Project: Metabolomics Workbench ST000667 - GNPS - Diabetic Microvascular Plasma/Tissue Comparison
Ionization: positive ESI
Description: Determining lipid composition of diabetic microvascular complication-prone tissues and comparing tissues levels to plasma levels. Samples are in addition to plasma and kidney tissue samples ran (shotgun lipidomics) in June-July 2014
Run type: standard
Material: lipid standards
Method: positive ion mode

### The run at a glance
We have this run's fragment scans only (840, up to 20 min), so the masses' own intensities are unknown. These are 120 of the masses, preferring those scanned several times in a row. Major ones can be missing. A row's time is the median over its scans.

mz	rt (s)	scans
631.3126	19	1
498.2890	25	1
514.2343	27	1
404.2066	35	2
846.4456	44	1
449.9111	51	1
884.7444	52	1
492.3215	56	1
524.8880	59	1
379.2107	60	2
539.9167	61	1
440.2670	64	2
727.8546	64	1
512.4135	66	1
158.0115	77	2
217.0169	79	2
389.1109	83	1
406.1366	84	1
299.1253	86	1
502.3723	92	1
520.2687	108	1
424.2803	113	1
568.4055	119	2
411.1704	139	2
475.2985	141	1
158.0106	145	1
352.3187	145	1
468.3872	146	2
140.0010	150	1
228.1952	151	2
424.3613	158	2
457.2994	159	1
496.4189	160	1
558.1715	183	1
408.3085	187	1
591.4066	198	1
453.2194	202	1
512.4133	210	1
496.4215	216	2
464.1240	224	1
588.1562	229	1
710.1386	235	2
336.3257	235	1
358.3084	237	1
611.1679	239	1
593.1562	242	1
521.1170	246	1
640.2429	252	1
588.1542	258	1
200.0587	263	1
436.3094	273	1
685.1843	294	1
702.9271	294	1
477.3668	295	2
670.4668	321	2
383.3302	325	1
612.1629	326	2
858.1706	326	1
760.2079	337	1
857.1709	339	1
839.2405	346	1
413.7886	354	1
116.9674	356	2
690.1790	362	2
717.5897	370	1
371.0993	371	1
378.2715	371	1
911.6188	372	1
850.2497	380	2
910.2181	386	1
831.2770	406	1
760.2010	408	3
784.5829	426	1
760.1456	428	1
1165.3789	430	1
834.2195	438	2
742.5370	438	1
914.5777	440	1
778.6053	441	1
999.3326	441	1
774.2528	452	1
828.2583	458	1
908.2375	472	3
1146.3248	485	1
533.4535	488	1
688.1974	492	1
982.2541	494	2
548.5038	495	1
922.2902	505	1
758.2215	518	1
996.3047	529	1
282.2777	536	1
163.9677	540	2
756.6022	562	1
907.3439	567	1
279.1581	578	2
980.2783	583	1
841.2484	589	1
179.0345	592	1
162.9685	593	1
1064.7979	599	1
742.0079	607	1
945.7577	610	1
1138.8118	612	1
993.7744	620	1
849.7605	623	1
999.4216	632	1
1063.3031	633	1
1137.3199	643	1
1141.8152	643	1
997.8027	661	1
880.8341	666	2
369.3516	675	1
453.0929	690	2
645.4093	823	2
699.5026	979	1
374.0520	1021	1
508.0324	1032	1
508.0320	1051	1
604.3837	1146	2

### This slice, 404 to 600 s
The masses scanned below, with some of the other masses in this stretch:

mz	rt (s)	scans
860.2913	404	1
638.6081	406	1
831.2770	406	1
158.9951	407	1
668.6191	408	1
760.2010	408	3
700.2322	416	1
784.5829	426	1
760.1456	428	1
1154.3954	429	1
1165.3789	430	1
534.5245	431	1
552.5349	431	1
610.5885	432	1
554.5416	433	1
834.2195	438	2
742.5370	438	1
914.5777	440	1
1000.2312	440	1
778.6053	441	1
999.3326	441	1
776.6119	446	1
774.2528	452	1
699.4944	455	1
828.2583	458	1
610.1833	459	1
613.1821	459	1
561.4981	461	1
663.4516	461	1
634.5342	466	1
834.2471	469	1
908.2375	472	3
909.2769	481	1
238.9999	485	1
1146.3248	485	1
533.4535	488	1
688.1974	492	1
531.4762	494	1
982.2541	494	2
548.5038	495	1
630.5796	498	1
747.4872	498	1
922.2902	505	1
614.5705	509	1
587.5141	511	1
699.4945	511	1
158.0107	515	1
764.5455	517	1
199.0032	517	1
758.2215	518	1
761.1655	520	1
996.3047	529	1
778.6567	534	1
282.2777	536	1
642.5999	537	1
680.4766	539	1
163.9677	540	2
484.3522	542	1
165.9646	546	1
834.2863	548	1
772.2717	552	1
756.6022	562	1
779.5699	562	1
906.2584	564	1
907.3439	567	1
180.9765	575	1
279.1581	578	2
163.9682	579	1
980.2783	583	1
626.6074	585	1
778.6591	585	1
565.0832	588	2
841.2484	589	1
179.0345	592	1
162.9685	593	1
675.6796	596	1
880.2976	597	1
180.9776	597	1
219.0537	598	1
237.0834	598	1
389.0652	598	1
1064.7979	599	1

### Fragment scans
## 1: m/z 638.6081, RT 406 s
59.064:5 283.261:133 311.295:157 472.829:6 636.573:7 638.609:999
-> The ion is C40H80NO4+.
Fragment ions: m/z 638.609 C40H80NO4+ (precursor) | m/z 311.295 C20H39O2+ | m/z 283.261 C18H35O2+

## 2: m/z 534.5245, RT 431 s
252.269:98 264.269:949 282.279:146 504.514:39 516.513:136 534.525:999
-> The ion is C35H68NO2+. Likely class: Sphingolipids.
Fragment ions: m/z 534.525 C35H68NO2+ (precursor) | m/z 516.513 C35H66NO+ (H2O lost) | m/z 504.514 C34H66NO+ (CH2O lost) | m/z 282.279 C18H36NO+ | m/z 264.269 C18H34N+ | m/z 252.269 C17H34N+

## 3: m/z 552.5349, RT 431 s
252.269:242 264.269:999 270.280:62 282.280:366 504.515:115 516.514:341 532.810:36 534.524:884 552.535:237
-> Level 3: Cer 18:1;O2/17:0 | C35H69NO3 | [M+H]+.
Fragment ions: m/z 552.535 C35H70NO3+ (precursor) | m/z 534.524 C35H68NO2+ (H2O lost) | m/z 516.514 C35H66NO+ (2 H2O lost) | m/z 504.515 C34H66NO+ (CH4O2 lost) | m/z 282.280 C18H36NO+ | m/z 270.280 C17H36NO+ | m/z 264.269 C18H34N+ | m/z 252.269 C17H34N+

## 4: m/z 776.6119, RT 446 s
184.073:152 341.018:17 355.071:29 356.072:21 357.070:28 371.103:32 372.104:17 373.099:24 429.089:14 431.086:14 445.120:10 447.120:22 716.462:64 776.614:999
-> Fragments are those of a phosphatidylcholine. Mass fits PC 35:0, C43H86NO8P, as [M+H]+.
Fragment ions: m/z 776.614 C43H87NO8P+ (precursor) | m/z 184.073 C5H15NO4P+

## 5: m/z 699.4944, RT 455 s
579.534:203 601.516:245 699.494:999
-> C37H73NaO8P+; most likely C37H73O8P as [M+Na]+. No structure assigned. Likely class: Glycerophospholipids.
Fragment ions: m/z 699.494 C37H73NaO8P+ (precursor) | m/z 601.516 C37H70NaO4+ (H3PO4 lost) | m/z 579.534 C35H72NaO4+

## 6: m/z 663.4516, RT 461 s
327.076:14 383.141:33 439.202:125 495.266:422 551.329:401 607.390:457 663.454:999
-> C42H63O4P, seen as [M+H]+. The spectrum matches Tris(2,4-di-tert-butylphenyl)phosphate, CC(C)(C)c1ccc(OP(=O)(Oc2ccc(C(C)(C)C)cc2C(C)(C)C)Oc2ccc(C(C)(C)C)cc2C(C)(C)C)c(C(C)(C)C)c1 (MSI level 2). No standard was run, so an isomer is possible.
Fragment ions: m/z 663.454 C42H64O4P+ (precursor) | m/z 607.390 C38H56O4P+ (C4H8 lost) | m/z 551.329 C34H48O4P+ | m/z 495.266 C30H40O4P+ | m/z 439.202 C26H32O4P+ | m/z 383.141 C22H24O4P+

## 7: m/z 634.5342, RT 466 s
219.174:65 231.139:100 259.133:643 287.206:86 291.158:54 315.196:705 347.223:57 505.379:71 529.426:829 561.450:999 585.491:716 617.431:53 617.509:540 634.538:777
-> C39H72NO5+; most likely C39H68O5 as [M+NH4]+. No structure assigned. Likely class: Fatty Acyls.
Fragment ions: m/z 634.538 C39H72NO5+ (precursor) | m/z 617.509 C39H69O5+ (NH3 lost) | m/z 585.491 C38H65O4+ | m/z 561.450 C35H61O5+ (C4H11N lost) | m/z 347.223 C21H31O4+ | m/z 315.196 C20H27O3+ | m/z 291.158 C17H23O4+ | m/z 259.133 C16H19O3+ | m/z 231.139 C15H19O2+ | m/z 219.174 C15H23O+

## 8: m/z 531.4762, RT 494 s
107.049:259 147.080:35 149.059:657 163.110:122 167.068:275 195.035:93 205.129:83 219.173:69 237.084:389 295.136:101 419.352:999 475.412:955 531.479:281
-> Likely Irganox 1076, CCCCCCCCCCCCCCCCCCOC(=O)CCc1cc(C(C)(C)C)c(O)c(C(C)(C)C)c1 or a close isomer (C35H62O3, [M+H]+). Likely class: Fatty Acyls.
Fragment ions: m/z 531.479 C35H63O3+ (precursor) | m/z 475.412 C31H55O3+ (C4H8 lost) | m/z 419.352 C27H47O3+ | m/z 219.173 C15H23O+ | m/z 149.059 C9H9O2+ | m/z 107.049 C7H7O+

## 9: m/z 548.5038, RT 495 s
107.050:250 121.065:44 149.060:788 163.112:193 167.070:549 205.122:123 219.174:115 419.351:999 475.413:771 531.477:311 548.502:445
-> Appears at about the same time as scan 8, and together they fit one molecule, C35H62O3, as [M+H]+ there and [M+NH4]+ here. So this ion is probably C35H66NO3+.
Fragment ions: m/z 548.502 C35H66NO3+ (precursor) | m/z 531.477 C35H63O3+ (NH3 lost) | m/z 475.413 C31H55O3+ (C4H11N lost) | m/z 419.351 C27H47O3+ | m/z 219.174 C15H23O+ | m/z 205.122 C13H17O2+ | m/z 167.070 C9H11O3+ | m/z 163.112 C11H15O+ | m/z 149.060 C9H9O2+ | m/z 121.065 C8H9O+ | m/z 107.050 C7H7O+

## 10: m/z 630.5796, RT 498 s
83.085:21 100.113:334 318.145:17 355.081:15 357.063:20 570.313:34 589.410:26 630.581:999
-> Lipid Cer 39:1;O2 (C39H77NO3, [M+Na]+); chains and positions are not fixed. Another ion of the same compound would help confirm this.
Fragment ions: m/z 630.581 C39H77NNaO3+ (precursor) | m/z 100.113 C6H14N+ | m/z 83.085 C6H11+

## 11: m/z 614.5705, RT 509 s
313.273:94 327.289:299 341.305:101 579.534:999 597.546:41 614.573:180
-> [M+NH4]+ of DG 34:0, C37H72O5 (rule-based lipid annotation). Only the total of carbons and double bonds is known.
Fragment ions: m/z 614.573 C37H76NO5+ (precursor) | m/z 597.546 C37H73O5+ (NH3 lost) | m/z 579.534 C37H71O4+ (H2O + NH3 lost) | m/z 341.305 C21H41O3+ | m/z 327.289 C20H39O3+ | m/z 313.273 C19H37O3+

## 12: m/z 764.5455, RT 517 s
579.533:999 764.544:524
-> PS 34:0, C40H78NO10P, [M+H]+; phosphatidylserine by its class-specific fragments.
Fragment ions: m/z 764.544 C40H79NO10P+ (precursor) | m/z 579.533 C37H71O4+

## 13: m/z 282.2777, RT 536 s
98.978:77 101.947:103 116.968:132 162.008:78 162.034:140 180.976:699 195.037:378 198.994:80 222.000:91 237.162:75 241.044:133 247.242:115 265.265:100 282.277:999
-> Precursor loses H2O + NH3 to 247.242.

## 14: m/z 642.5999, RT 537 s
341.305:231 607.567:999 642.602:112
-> diacylglycerol; DG 18:0_18:0; C39H76O5; [M+NH4]+. Branching and the place of the chain on the backbone are not determined.
Fragment ions: m/z 642.602 C39H80NO5+ (precursor) | m/z 607.567 C39H75O4+ (H2O + NH3 lost) | m/z 341.305 C21H41O3+

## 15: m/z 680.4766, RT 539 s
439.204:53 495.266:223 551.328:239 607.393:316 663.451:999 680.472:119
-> Likely Tris(2,4-di-tert-butylphenyl)phosphate, CC(C)(C)c1ccc(OP(=O)(Oc2ccc(C(C)(C)C)cc2C(C)(C)C)Oc2ccc(C(C)(C)C)cc2C(C)(C)C)c(C(C)(C)C)c1 or a close isomer (C42H63O4P, [M+NH4]+). Likely class: Organic phosphoric acids and derivatives.
Fragment ions: m/z 663.451 C42H64O4P+ (NH3 lost) | m/z 607.393 C38H56O4P+ (C4H11N lost) | m/z 551.328 C34H48O4P+ | m/z 495.266 C30H40O4P+ | m/z 439.204 C26H32O4P+
Ranked candidates for C42H63O4P [M+NH4]+: Tris(2,4-di-tert-butylphenyl)phosphate, CC(C)(C)c1ccc(OP(=O)(Oc2ccc(C(C)(C)C)cc2C(C)(C)C)Oc2ccc(C(C)(C)C)cc2C(C)(C)C)c(C(C)(C)C)c1 0.36 | tris(3,5-ditert-butylphenyl) phosphate, CC(C)(C)c1cc(OP(=O)(Oc2cc(C(C)(C)C)cc(C(C)(C)C)c2)Oc2cc(C(C)(C)C)cc(C(C)(C)C)c2)cc(C(C)(C)C)c1 0.04 | other 0.60

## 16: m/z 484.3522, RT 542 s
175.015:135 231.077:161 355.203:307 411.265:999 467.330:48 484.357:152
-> Candidate ion formulas, none certain: C27H51NO4P+, score 0.63; C29H46N3O3+, score 0.16. The first would be C27H50NO4P as [M+H]+. Under C27H51NO4P+: assigned product ions: 467.330 C27H48O4P+, 411.265 C23H40O4P+, 355.203 C19H32O4P+, 231.077 C10H16O4P+, 175.015 C6H8O4P+.

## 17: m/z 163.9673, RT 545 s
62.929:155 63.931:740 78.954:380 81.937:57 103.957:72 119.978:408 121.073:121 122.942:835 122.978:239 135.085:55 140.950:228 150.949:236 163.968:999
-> Likely inorganic or metal-containing ion.

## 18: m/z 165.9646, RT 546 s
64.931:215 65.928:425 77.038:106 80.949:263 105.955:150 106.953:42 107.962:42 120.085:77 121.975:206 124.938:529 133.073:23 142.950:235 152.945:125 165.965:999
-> Likely inorganic or metal-containing ion.

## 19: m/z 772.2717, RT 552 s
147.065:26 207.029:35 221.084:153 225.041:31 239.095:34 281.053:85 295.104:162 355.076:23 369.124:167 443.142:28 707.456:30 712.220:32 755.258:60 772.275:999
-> Likely siloxane background ion.

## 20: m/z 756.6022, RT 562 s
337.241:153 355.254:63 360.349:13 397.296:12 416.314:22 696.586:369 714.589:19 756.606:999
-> Precursor loses C2H4O2 to 696.586. Candidate ion formulas, none certain: C43H82NO9+, score 0.13.

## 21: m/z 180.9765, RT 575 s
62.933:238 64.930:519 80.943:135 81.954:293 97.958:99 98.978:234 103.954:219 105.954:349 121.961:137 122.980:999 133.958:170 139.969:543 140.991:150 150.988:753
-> Likely inorganic or metal-containing ion.

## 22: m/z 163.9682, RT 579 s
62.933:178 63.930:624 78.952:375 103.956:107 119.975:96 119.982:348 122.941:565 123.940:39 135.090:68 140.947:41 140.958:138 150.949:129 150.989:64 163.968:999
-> Likely inorganic or metal-containing ion.

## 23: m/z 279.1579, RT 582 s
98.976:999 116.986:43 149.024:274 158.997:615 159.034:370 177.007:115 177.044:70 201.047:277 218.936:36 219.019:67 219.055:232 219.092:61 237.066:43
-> Reads as calcium adduct ion (CaC10H27N2O4+).

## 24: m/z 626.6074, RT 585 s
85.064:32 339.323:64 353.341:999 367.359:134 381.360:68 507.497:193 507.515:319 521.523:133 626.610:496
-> Ion formula probably C39H80NO4+.
Fragment ions: m/z 626.610 C39H80NO4+ (precursor) | m/z 507.515 C34H67O2+ | m/z 367.359 C24H47O2+ | m/z 353.341 C23H45O2+

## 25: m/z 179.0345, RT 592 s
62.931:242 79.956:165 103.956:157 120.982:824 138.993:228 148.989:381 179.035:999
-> Reads as iron adduct ion (FeC3H13N3O2+).

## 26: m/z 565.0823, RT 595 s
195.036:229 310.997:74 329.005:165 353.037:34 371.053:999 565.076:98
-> Candidate ion formulas, none certain: C16H27N2O16P2+, score 0.12.

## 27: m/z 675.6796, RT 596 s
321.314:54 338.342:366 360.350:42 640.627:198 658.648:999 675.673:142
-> Candidate ion formulas, none certain: C44H87N2O2+, score 0.32.

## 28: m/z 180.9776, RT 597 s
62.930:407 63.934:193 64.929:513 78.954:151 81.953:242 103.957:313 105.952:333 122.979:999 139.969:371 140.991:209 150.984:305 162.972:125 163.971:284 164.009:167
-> Likely inorganic or metal-containing ion.

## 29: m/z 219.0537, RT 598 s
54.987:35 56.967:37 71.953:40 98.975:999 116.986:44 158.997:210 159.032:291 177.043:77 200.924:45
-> Likely metal adduct ion.

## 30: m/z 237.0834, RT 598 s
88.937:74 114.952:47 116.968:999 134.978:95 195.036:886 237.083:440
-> Likely inorganic or metal-containing ion.

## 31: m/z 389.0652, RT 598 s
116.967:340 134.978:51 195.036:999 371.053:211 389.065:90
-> The ion at 195.036 would be the monomer if this is a proton-bound dimer.

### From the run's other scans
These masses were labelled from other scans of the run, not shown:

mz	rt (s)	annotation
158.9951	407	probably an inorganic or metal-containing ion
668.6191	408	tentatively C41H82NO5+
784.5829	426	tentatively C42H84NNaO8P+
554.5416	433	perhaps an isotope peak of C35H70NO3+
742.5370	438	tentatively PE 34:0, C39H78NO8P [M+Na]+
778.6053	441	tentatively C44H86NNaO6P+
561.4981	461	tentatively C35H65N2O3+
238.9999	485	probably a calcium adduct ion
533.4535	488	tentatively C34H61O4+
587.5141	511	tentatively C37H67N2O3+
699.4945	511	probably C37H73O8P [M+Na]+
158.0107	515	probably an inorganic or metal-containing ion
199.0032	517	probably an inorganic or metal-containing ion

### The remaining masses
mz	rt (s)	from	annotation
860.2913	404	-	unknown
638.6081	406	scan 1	C40H80NO4+
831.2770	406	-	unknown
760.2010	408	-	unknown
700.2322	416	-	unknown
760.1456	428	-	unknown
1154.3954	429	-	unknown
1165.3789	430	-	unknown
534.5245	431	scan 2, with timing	probably [M+H-H2O]+ of the molecule that gives 552.5349 (Cer 18:1;O2/17:0)
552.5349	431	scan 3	Cer 18:1;O2/17:0, C35H69NO3 [M+H]+
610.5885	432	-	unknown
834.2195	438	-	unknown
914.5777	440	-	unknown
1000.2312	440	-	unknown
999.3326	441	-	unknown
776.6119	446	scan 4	PC 35:0, C43H86NO8P [M+H]+
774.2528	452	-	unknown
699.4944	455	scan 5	probably C37H73O8P [M+Na]+
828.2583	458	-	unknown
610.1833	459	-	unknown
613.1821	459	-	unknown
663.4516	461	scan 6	putatively Tris(2,4-di-tert-butylphenyl)phosphate, C42H63O4P [M+H]+, usually a lab contaminant
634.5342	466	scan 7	probably C39H68O5 [M+NH4]+
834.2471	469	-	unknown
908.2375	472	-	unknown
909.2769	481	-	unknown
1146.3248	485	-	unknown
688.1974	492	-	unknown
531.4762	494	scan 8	likely Irganox 1076 or an isomer, C35H62O3 [M+H]+, usually a lab contaminant
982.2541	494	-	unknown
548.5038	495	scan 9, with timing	probably [M+NH4]+ of the molecule that gives 531.4762 (likely Irganox 1076 or an isomer), usually a lab contaminant
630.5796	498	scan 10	likely Cer 39:1;O2, C39H77NO3 [M+Na]+
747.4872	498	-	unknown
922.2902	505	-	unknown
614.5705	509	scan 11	DG 34:0, C37H72O5 [M+NH4]+
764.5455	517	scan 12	PS 34:0, C40H78NO10P [M+H]+
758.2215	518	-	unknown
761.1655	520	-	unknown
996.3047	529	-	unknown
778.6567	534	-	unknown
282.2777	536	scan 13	unknown
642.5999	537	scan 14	DG 18:0_18:0, C39H76O5 [M+NH4]+
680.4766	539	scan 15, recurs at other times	likely Tris(2,4-di-tert-butylphenyl)phosphate or an isomer, C42H63O4P [M+NH4]+, usually a lab contaminant (perhaps background, or a peak's tail)
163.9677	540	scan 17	probably an inorganic or metal-containing ion
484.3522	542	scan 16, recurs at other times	unknown (perhaps background, or a peak's tail)
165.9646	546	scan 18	probably an inorganic or metal-containing ion
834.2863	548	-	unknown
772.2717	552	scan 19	probably a siloxane background ion
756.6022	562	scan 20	unknown
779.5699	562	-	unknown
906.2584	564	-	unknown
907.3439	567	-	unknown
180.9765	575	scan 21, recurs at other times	probably an inorganic or metal-containing ion (perhaps background, or a peak's tail)
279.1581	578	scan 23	probably a calcium adduct ion
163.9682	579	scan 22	probably an inorganic or metal-containing ion
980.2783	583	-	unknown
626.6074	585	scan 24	tentatively C39H80NO4+
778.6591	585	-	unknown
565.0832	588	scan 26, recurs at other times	unknown (perhaps background, or a peak's tail)
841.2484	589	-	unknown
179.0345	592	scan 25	probably an iron adduct ion
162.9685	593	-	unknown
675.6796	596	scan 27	unknown
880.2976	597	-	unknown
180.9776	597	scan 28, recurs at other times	probably an inorganic or metal-containing ion (perhaps background, or a peak's tail)
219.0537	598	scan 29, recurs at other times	probably a metal adduct ion (perhaps background, or a peak's tail)
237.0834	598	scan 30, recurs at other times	probably an inorganic or metal-containing ion (perhaps background, or a peak's tail)
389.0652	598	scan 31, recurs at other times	unknown (perhaps background, or a peak's tail)
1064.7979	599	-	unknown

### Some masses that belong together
- At 431 s, 2 masses probably come from one molecule, Cer 18:1;O2/17:0 (C35H69NO3): 552.5349 [M+H]+ and 534.5245 [M+H-H2O]+.
- At 494 s, 2 masses probably come from one molecule, likely Irganox 1076 or an isomer (C35H62O3), usually a lab contaminant: 531.4762 [M+H]+ and 548.5038 [M+NH4]+.